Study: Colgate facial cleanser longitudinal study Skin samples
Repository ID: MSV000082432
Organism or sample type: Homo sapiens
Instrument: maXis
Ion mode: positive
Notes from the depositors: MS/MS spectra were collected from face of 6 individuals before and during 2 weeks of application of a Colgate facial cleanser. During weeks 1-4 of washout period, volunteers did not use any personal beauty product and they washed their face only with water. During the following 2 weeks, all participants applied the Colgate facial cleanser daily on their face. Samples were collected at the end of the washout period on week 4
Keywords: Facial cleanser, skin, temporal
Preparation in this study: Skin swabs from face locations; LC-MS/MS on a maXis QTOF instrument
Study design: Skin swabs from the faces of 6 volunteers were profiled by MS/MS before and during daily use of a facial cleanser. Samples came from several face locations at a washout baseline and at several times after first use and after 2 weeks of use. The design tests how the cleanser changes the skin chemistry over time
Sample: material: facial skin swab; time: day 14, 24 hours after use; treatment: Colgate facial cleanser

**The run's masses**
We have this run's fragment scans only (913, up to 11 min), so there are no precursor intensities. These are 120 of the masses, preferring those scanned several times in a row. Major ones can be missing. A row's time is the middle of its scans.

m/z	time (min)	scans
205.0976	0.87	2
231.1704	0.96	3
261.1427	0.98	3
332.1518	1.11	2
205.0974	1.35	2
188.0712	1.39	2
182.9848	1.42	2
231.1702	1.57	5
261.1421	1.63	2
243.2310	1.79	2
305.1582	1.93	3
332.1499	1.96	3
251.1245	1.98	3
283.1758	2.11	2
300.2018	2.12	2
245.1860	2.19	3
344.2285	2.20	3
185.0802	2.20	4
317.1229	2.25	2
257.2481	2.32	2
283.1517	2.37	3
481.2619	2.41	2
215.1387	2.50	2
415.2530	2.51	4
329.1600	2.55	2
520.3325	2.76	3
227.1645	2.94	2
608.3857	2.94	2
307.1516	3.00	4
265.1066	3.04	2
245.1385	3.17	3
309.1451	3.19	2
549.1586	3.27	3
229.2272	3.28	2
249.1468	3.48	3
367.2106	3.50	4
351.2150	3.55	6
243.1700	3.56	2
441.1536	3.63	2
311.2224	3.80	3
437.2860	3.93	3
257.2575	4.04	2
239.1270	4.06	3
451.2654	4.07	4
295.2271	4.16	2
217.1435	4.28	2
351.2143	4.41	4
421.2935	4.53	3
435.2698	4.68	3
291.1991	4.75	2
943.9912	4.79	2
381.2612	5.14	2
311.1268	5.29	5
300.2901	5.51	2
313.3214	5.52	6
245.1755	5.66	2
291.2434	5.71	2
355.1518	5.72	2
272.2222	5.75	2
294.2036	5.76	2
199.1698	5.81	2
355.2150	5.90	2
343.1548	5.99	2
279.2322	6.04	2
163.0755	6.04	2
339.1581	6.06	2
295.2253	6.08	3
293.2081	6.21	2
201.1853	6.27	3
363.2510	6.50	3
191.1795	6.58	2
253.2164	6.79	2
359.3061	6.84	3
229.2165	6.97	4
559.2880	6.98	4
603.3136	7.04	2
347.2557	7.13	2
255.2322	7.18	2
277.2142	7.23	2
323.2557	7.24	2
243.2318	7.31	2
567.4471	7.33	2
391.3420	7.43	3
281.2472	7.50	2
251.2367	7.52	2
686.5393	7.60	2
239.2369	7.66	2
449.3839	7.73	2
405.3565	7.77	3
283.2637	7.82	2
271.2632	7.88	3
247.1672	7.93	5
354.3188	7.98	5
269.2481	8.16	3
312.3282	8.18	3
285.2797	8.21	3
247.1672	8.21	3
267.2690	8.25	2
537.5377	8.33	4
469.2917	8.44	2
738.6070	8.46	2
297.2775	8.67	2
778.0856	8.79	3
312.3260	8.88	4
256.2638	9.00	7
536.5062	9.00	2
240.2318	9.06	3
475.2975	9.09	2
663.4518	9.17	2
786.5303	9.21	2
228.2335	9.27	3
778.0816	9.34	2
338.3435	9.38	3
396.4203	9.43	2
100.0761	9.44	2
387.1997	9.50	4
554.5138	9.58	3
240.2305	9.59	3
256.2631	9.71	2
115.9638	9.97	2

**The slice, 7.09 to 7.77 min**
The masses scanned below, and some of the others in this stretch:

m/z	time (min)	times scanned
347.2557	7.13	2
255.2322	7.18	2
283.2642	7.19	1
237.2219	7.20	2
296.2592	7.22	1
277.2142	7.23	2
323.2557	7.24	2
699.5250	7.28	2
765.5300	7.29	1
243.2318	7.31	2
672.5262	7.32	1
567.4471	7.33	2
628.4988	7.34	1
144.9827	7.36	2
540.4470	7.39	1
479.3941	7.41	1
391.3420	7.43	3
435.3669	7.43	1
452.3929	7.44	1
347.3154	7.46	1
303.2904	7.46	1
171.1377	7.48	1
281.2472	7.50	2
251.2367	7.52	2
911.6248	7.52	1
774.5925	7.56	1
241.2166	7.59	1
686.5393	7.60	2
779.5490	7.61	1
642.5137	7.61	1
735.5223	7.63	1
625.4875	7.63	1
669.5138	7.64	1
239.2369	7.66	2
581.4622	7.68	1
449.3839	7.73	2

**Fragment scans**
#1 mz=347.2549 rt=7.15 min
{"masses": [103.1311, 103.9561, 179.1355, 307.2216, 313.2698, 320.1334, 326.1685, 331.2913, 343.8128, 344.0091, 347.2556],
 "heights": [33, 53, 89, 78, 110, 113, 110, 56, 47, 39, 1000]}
The ion is C20H36NaO3+. This ion alone may not settle the call.

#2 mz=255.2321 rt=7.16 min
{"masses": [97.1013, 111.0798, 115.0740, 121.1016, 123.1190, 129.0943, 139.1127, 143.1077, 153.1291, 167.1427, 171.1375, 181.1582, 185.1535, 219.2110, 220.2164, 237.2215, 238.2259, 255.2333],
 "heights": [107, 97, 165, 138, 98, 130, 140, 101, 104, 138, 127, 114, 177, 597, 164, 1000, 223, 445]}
Probably FA 16:1, C16H30O2, as [M+H]+.
Fragment ions: m/z 255.2333 precursor; m/z 237.2215 C16H29O+; m/z 219.2110 C16H27+; m/z 185.1535 C11H21O2+; m/z 181.1582 C12H21O+; m/z 171.1375 C10H19O2+; m/z 167.1427 C11H19O+; m/z 143.1077 C8H15O2+; m/z 139.1127 C9H15O+; m/z 121.1016 C9H13+; m/z 115.0740 C6H11O2+; m/z 111.0798 C7H11O+; m/z 97.1013 C7H13+

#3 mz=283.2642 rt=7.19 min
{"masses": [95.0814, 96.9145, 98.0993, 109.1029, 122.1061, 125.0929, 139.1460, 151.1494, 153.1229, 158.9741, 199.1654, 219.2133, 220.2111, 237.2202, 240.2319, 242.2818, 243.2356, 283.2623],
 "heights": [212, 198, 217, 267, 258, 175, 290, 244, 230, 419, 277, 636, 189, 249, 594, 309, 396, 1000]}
The ion is C18H35O2+. This scan alone may not settle the call. Much of the strong signal is not assigned to this ion.

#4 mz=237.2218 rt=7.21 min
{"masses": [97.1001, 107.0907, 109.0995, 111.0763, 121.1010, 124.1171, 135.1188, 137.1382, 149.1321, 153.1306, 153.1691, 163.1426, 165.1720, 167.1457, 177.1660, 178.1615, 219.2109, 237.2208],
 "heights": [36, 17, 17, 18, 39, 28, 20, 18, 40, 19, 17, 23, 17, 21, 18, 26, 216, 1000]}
Comes out with scan 2, and the two masses fit one molecule, C16H30O2, as [M+H]+ there and [M+H-H2O]+ here. The ion is then C16H29O+.
Fragment ions: m/z 237.2208 precursor; m/z 219.2109 C16H27+; m/z 149.1321 C11H17+; m/z 121.1010 C9H13+; m/z 97.1001 C7H13+

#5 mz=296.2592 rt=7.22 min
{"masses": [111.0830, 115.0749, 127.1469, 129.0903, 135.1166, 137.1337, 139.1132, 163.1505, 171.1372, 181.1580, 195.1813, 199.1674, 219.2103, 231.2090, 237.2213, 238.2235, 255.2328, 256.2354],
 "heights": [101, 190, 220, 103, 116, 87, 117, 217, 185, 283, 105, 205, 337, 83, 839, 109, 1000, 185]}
Candidate ion formulas, none certain: C18H34NO2+ 0.63. Under C18H34NO2+: fragment formulas: 255.2328 C16H31O2+, 237.2213 C16H29O+, 231.2090 C17H27+, 219.2103 C16H27+, 199.1674 C12H23O2+, 181.1580 C12H21O+, 171.1372 C10H19O2+, 135.1166 C10H15+, 129.0903 C7H13O2+, 127.1469 C9H19+, 115.0749 C6H11O2+.

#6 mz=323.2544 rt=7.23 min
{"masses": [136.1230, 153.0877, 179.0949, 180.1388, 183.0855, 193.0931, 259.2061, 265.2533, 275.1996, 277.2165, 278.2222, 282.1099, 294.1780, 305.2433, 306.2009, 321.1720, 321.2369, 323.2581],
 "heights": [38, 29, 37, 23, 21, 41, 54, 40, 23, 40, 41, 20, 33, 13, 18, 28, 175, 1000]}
The ion is C18H36NaO3+. This ion alone may not settle the call.

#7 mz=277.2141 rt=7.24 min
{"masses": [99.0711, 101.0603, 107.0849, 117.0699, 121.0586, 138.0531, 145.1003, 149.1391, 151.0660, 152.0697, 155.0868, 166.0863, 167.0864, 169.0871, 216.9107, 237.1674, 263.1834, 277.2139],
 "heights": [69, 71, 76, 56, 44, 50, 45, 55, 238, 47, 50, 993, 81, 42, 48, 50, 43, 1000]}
Elutes with scan 2, and the two masses fit one molecule, C16H30O2, as [M+H]+ there and [M+Na]+ here. Without that clue: Tentative composition C18H29O2+. This scan alone may not settle the call. Much of the strong signal is not assigned to this ion.

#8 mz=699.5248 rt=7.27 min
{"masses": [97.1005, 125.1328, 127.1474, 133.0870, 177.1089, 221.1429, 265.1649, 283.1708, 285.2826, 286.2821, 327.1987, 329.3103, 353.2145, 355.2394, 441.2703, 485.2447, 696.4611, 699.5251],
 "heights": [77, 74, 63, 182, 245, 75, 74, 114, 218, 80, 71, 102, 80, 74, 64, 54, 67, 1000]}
Tentative composition C36H75O12+.

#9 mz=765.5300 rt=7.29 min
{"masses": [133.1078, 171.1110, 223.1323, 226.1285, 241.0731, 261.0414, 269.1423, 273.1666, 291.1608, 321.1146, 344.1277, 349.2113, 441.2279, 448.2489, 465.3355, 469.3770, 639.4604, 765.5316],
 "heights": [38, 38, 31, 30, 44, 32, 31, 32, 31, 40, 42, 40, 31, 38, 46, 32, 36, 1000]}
Tentative composition C38H78NaO13+. This ion alone may not settle the call.

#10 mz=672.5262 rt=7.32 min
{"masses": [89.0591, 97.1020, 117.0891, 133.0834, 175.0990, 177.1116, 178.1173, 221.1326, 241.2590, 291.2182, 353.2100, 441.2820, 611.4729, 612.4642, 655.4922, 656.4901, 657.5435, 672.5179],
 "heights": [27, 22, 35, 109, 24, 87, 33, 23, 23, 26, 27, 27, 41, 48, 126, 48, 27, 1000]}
Small ions: 97.1020 C7H13+, 89.0591 C4H9O2+. Often a marker: 89.0591 (polyethylene glycol unit); isomers are possible.

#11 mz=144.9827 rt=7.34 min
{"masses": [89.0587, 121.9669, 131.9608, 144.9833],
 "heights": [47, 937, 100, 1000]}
Tentative composition C5H2N2NaS+. This scan alone may not settle the call. Much of the strong signal is not assigned to this ion.

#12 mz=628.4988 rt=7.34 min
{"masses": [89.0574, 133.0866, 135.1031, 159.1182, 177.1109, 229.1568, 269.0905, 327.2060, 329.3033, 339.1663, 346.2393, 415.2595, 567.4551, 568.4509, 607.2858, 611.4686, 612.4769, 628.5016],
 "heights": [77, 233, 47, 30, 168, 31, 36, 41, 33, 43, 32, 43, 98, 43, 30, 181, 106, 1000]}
Tentative composition C32H70NO10+.
Fragment ions: m/z 628.5016 precursor; m/z 611.4686 C32H67O10+; m/z 339.1663 C14H27O9+; m/z 329.3033 C20H41O3+; m/z 229.1568 C16H21O+; m/z 177.1109 C8H17O4+; m/z 133.0866 C6H13O3+

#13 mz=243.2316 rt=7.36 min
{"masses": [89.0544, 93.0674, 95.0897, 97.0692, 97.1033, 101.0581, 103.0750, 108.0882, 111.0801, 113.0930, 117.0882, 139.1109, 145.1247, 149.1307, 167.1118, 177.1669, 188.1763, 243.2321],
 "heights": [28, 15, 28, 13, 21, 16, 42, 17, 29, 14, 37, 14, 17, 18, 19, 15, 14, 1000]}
C15H31O2+; most likely C15H30O2 as [M+H]+. No structure assigned.

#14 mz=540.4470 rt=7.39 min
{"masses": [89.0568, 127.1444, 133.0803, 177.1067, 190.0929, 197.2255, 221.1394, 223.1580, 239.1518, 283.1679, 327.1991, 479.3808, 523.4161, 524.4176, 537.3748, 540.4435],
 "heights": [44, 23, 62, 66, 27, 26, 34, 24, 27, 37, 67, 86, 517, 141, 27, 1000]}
Tentative composition C28H62NO8+. This ion alone may not settle the call.
Fragment ions: m/z 540.4435 precursor; m/z 523.4161 C28H59O8+; m/z 327.1991 C14H31O8+; m/z 197.2255 C14H29+

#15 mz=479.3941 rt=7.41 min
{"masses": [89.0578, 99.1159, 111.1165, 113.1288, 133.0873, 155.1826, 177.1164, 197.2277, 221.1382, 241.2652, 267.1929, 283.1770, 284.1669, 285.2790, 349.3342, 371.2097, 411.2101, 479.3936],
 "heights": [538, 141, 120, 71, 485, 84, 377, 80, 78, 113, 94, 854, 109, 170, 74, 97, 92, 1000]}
Tentative composition C26H55O7+. This scan alone may not settle the call.

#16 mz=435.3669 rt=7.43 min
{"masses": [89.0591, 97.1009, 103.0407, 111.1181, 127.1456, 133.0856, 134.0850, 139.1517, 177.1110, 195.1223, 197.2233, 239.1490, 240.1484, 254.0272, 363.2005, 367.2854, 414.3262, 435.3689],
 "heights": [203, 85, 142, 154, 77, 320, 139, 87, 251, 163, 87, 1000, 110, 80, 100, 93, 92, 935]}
C24H51O6+; most likely C24H50O6 as [M+H]+. No structure assigned.
Chance of each structure for C24H50O6 [M+H]+: CCCCCCCCCCCCCCOCCOCCOCCOCCOCCO 0.41; something else 0.59
Fragment ions: m/z 435.3689 precursor; m/z 239.1490 C10H23O6+; m/z 195.1223 C8H19O5+; m/z 97.1009 C7H13+

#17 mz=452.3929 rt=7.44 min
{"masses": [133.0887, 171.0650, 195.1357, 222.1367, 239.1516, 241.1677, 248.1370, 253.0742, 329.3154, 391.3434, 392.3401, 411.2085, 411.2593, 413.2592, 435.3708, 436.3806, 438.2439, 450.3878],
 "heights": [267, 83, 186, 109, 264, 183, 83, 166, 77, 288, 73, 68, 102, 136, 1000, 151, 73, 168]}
Elutes with scan 16, and the two masses fit one molecule, C24H50O6, as [M+H]+ there and [M+NH4]+ here. So this ion is probably C24H54NO6+.
Fragment ions: m/z 435.3708 C24H51O6+; m/z 391.3434 C22H47O5+

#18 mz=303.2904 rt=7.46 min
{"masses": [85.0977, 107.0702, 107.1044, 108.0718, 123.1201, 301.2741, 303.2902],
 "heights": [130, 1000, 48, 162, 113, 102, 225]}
C18H39O3+; most likely C18H38O3 as [M+H]+. No structure assigned. This scan alone may not settle the call.
Chance of each structure for C18H38O3 [M+H]+: 2-(2-tetradecoxyethoxy)ethanol, CCCCCCCCCCCCCCOCCOCCO 0.36; something else 0.64
Fragment ions: m/z 303.2902 precursor; m/z 107.0702 C4H11O3+

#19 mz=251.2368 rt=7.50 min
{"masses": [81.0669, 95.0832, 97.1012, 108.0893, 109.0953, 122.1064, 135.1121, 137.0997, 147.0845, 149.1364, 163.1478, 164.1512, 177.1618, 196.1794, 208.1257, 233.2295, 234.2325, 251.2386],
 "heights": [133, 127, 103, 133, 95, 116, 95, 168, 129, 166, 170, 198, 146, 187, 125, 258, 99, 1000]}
Tentative composition C17H31O+.

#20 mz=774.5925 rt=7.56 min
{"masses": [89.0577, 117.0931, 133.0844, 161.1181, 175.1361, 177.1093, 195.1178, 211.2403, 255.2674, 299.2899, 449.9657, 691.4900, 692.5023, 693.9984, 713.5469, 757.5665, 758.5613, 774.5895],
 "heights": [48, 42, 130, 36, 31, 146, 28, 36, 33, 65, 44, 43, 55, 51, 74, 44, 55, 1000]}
Tentative composition C39H84NO13+.

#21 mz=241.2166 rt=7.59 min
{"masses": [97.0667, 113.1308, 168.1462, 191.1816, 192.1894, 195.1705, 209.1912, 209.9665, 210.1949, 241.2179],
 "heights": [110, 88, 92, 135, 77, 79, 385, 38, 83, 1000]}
Tentatively the lipid FA 14:1 methyl ester (C15H28O2, [M+H]+).

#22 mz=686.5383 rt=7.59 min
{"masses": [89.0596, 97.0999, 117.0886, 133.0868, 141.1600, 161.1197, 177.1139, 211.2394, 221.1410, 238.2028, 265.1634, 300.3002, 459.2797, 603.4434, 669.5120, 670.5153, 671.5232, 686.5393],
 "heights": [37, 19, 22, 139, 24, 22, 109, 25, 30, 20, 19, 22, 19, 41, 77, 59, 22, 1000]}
Tentative composition C35H76NO11+.
Fragment ions: m/z 686.5393 precursor; m/z 669.5120 C35H73O11+; m/z 459.2797 C20H43O11+; m/z 265.1634 C12H25O6+; m/z 133.0868 C6H13O3+; m/z 97.0999 C7H13+; m/z 89.0596 C4H9O2+

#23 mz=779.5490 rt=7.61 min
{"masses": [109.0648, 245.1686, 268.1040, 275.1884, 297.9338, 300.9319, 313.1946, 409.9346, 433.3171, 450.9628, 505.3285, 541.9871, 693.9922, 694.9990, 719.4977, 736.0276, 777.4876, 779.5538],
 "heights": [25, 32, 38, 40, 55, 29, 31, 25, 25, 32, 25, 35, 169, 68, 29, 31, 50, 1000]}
Tentative composition C39H80NaO13+. This ion alone may not settle the call.

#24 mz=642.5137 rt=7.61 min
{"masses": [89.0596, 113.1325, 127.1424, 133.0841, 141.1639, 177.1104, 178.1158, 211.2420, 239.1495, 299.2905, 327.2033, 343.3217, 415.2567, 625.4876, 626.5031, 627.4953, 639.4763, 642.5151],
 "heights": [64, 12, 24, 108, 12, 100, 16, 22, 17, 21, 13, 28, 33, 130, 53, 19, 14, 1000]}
[M+NH4]+ of C33H68O10; a weak lead is CCCCCCCCCCCCCCCOCCOCCOCCOCCOCCOCCOCCOCCOCCO or something close to it. Likely class: Organooxygen compounds. This scan alone may not settle the call.
Chance of each structure for C33H68O10 [M+NH4]+: CCCCCCCCCCCCCCCOCCOCCOCCOCCOCCOCCOCCOCCOCCO 0.33; something else 0.67
Fragment ions: m/z 642.5151 precursor; m/z 625.4876 C33H69O10+; m/z 343.3217 C21H43O3+; m/z 239.1495 C10H23O6+; m/z 211.2420 C15H31+; m/z 177.1104 C8H17O4+; m/z 141.1639 C10H21+; m/z 113.1325 C8H17+; m/z 89.0596 C4H9O2+

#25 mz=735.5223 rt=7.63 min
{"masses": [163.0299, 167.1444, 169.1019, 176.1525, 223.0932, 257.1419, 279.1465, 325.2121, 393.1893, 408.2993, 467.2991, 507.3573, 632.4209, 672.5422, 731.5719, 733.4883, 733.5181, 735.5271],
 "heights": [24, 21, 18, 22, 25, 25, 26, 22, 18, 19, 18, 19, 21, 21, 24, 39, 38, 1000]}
Tentative composition C37H76NaO12+. This ion alone may not settle the call.

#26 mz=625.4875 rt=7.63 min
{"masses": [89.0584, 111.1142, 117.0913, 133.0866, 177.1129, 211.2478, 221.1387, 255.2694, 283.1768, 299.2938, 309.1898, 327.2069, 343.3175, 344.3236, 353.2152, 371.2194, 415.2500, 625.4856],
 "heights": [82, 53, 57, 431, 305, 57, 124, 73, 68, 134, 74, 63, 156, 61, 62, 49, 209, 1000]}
Elutes with scan 24, and together they fit one molecule, C33H68O10, as [M+NH4]+ there and [M+H]+ here. [M+H]+ of C33H68O10; a weak lead is CCCCCCCCCCCCCCCOCCOCCOCCOCCOCCOCCOCCOCCOCCO or something close to it. Likely class: Organooxygen compounds.
Chance of each structure for C33H68O10 [M+H]+: CCCCCCCCCCCCCCCOCCOCCOCCOCCOCCOCCOCCOCCOCCO 0.34; something else 0.66
Fragment ions: m/z 625.4856 precursor; m/z 415.2500 C18H39O10+; m/z 353.2152 C16H33O8+; m/z 343.3175 C21H43O3+; m/z 309.1898 C14H29O7+; m/z 299.2938 C19H39O2+; m/z 283.1768 C12H27O7+; m/z 255.2694 C17H35O+; m/z 221.1387 C10H21O5+; m/z 177.1129 C8H17O4+; m/z 133.0866 C6H13O3+; m/z 117.0913 C6H13O2+; m/z 89.0584 C4H9O2+

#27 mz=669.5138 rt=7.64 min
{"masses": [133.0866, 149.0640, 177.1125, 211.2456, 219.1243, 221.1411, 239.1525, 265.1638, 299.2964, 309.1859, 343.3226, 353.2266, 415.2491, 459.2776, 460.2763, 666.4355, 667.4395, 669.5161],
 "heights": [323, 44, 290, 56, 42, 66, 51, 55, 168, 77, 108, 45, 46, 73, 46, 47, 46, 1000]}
Tentative composition C35H73O11+.
Chance of each structure for C35H72O11 [M+H]+: CCCCCCCCCCCCCCCOCCOCCOCCOCCOCCOCCOCCOCCOCCOCCO 0.32; CCCCCCCCCCCCCOCCOCC(CC)OCCOCCOCCOCCOCCOCCOCCOCCO 0.05; something else 0.63
Fragment ions: m/z 669.5161 precursor; m/z 459.2776 C20H43O11+; m/z 343.3226 C21H43O3+; m/z 309.1859 C21H25O2+; m/z 299.2964 C19H39O2+; m/z 265.1638 C12H25O6+; m/z 177.1125 C8H17O4+; m/z 133.0866 C6H13O3+

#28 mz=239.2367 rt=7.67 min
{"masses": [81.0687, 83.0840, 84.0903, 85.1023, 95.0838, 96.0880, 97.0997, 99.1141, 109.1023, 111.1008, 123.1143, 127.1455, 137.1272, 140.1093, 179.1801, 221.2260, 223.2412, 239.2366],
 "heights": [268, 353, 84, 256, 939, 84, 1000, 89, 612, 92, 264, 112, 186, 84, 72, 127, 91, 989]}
C16H31O+; most likely C16H32O2 as [M+H-H2O]+. No structure assigned. Likely class: Fatty Acyls. This scan alone may not settle the call.
Chance of each structure for C16H32O2 [M+H-H2O]+: Palmitic acid, CCCCCCCCCCCCCCCC(=O)O 0.26; 2,3-dimethyltetradecanoic acid, CCCCCCCCCCCC(C)C(C)C(=O)O 0.06; 3,5-dimethyl-tetradecanoic acid, CCCCCCCCCC(C)CC(C)CC(=O)O 0.03; something else 0.65
Fragment ions: m/z 239.2366 precursor; m/z 221.2260 C16H29+; m/z 179.1801 C13H23+; m/z 109.1023 C8H13+; m/z 97.0997 C7H13+; m/z 85.1023 C6H13+; m/z 81.0687 C6H9+

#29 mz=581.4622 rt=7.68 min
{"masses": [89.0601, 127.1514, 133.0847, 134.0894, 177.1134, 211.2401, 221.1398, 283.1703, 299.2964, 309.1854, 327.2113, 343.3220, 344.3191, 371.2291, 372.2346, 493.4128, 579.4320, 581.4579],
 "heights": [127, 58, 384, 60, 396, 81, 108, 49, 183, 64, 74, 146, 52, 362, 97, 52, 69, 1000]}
C31H65O9+; most likely C31H64O9 as [M+H]+. No structure assigned. Likely class: Organooxygen compounds.
Chance of each structure for C31H64O9 [M+H]+: CCCCCCCCCCCCCCCOCCOCCOCCOCCOCCOCCOCCOCCO 0.28; something else 0.72
Fragment ions: m/z 581.4579 precursor; m/z 493.4128 C27H57O7+; m/z 371.2291 C16H35O9+; m/z 343.3220 C21H43O3+; m/z 299.2964 C19H39O2+; m/z 211.2401 C15H31+

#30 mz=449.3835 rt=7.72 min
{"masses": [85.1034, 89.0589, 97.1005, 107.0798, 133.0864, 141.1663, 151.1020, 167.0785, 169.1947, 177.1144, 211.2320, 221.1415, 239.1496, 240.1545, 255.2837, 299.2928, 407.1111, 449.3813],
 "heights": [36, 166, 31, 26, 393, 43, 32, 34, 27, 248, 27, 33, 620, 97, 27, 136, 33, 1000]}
C25H53O6+; most likely C25H52O6 as [M+H]+. No structure assigned. This scan alone may not settle the call.
Chance of each structure for C25H52O6 [M+H]+: CCCCCCCCCCCCCCCOCCOCCOCCOCCOCCO 0.31; CCCCCCCCOCCOCCOCCOCCOCCOCCCCCCC 0.06; CCCCCCCCCCOCCOCCOCCOCCOCCOCCCCC 0.05; something else 0.58
Fragment ions: m/z 449.3813 precursor; m/z 299.2928 C19H39O2+; m/z 239.1496 C10H23O6+; m/z 169.1947 C12H25+; m/z 97.1005 C7H13+

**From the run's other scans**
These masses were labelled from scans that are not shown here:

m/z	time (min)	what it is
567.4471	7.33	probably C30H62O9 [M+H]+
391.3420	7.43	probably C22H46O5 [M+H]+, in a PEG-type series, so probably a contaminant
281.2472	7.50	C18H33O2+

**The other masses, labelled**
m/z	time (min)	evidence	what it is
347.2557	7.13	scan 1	probably C20H36NaO3+
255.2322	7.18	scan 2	likely FA 16:1, C16H30O2 [M+H]+
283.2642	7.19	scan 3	probably C18H35O2+ (the spectrum may be mixed)
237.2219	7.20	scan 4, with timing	probably [M+H-H2O]+ of the molecule that gives 255.2322 (likely FA 16:1)
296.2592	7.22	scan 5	unknown
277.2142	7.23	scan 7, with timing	tentatively C18H29O2+ (the spectrum may be mixed), though it may just be [M+Na]+ of the molecule that gives 255.2322 (likely FA 16:1)
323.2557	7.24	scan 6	probably C18H36NaO3+
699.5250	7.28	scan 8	tentatively C36H75O12+
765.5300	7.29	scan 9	tentatively C38H78NaO13+
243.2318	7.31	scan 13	probably C15H30O2 [M+H]+
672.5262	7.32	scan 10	unknown
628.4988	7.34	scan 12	tentatively C32H70NO10+
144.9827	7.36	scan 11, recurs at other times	tentatively C5H2N2NaS+ (the spectrum may be mixed) (perhaps background, or a peak's tail)
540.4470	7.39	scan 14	tentatively C28H62NO8+
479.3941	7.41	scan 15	tentatively C26H55O7+, in a PEG-type series, so probably a contaminant
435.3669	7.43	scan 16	probably C24H50O6 [M+H]+, in a PEG-type series, so probably a contaminant
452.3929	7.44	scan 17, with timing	probably [M+NH4]+ of the molecule that gives 435.3669 (C24H50O6), in a PEG-type series, so probably a contaminant
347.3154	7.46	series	probably a PEG-type polymer or detergent, one of a series with steps of C2H4O
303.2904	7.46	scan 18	probably C18H38O3 [M+H]+, in a PEG-type series, so probably a contaminant
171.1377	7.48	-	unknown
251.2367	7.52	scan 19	tentatively C17H31O+
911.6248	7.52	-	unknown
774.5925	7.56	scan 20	tentatively C39H84NO13+
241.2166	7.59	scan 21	tentatively FA 14:1 methyl ester, C15H28O2 [M+H]+
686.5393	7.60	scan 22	tentatively C35H76NO11+
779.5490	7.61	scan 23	tentatively C39H80NaO13+
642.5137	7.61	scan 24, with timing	probably [M+NH4]+ of the molecule that gives 625.4875 (tentatively CCCCCCCCCCCCCCCOCCOCCOCCOCCOCCOCCOCCOCCOCCO or an isomer), usually a lab contaminant
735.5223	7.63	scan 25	tentatively C37H76NaO12+
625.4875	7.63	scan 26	tentatively CCCCCCCCCCCCCCCOCCOCCOCCOCCOCCOCCOCCOCCOCCO or an isomer, C33H68O10 [M+H]+, usually a lab contaminant
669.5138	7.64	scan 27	tentatively C35H73O11+
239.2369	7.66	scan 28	probably C16H32O2 [M+H-H2O]+
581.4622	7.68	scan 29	probably C31H64O9 [M+H]+
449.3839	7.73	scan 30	probably C25H52O6 [M+H]+

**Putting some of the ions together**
- At 7.18 min, 2 masses probably come from one molecule, likely FA 16:1 (C16H30O2): 255.2322 [M+H]+ and 237.2219 [M+H-H2O]+.
- At 7.43 min, 2 masses probably come from one molecule, C24H50O6, in a PEG-type series, so probably a contaminant: 435.3669 [M+H]+ and 452.3929 [M+NH4]+.
- At 7.63 min, 2 masses probably come from one molecule, tentatively CCCCCCCCCCCCCCCOCCOCCOCCOCCOCCOCCOCCOCCOCCO or an isomer (C33H68O10), usually a lab contaminant: 625.4875 [M+H]+ and 642.5137 [M+NH4]+.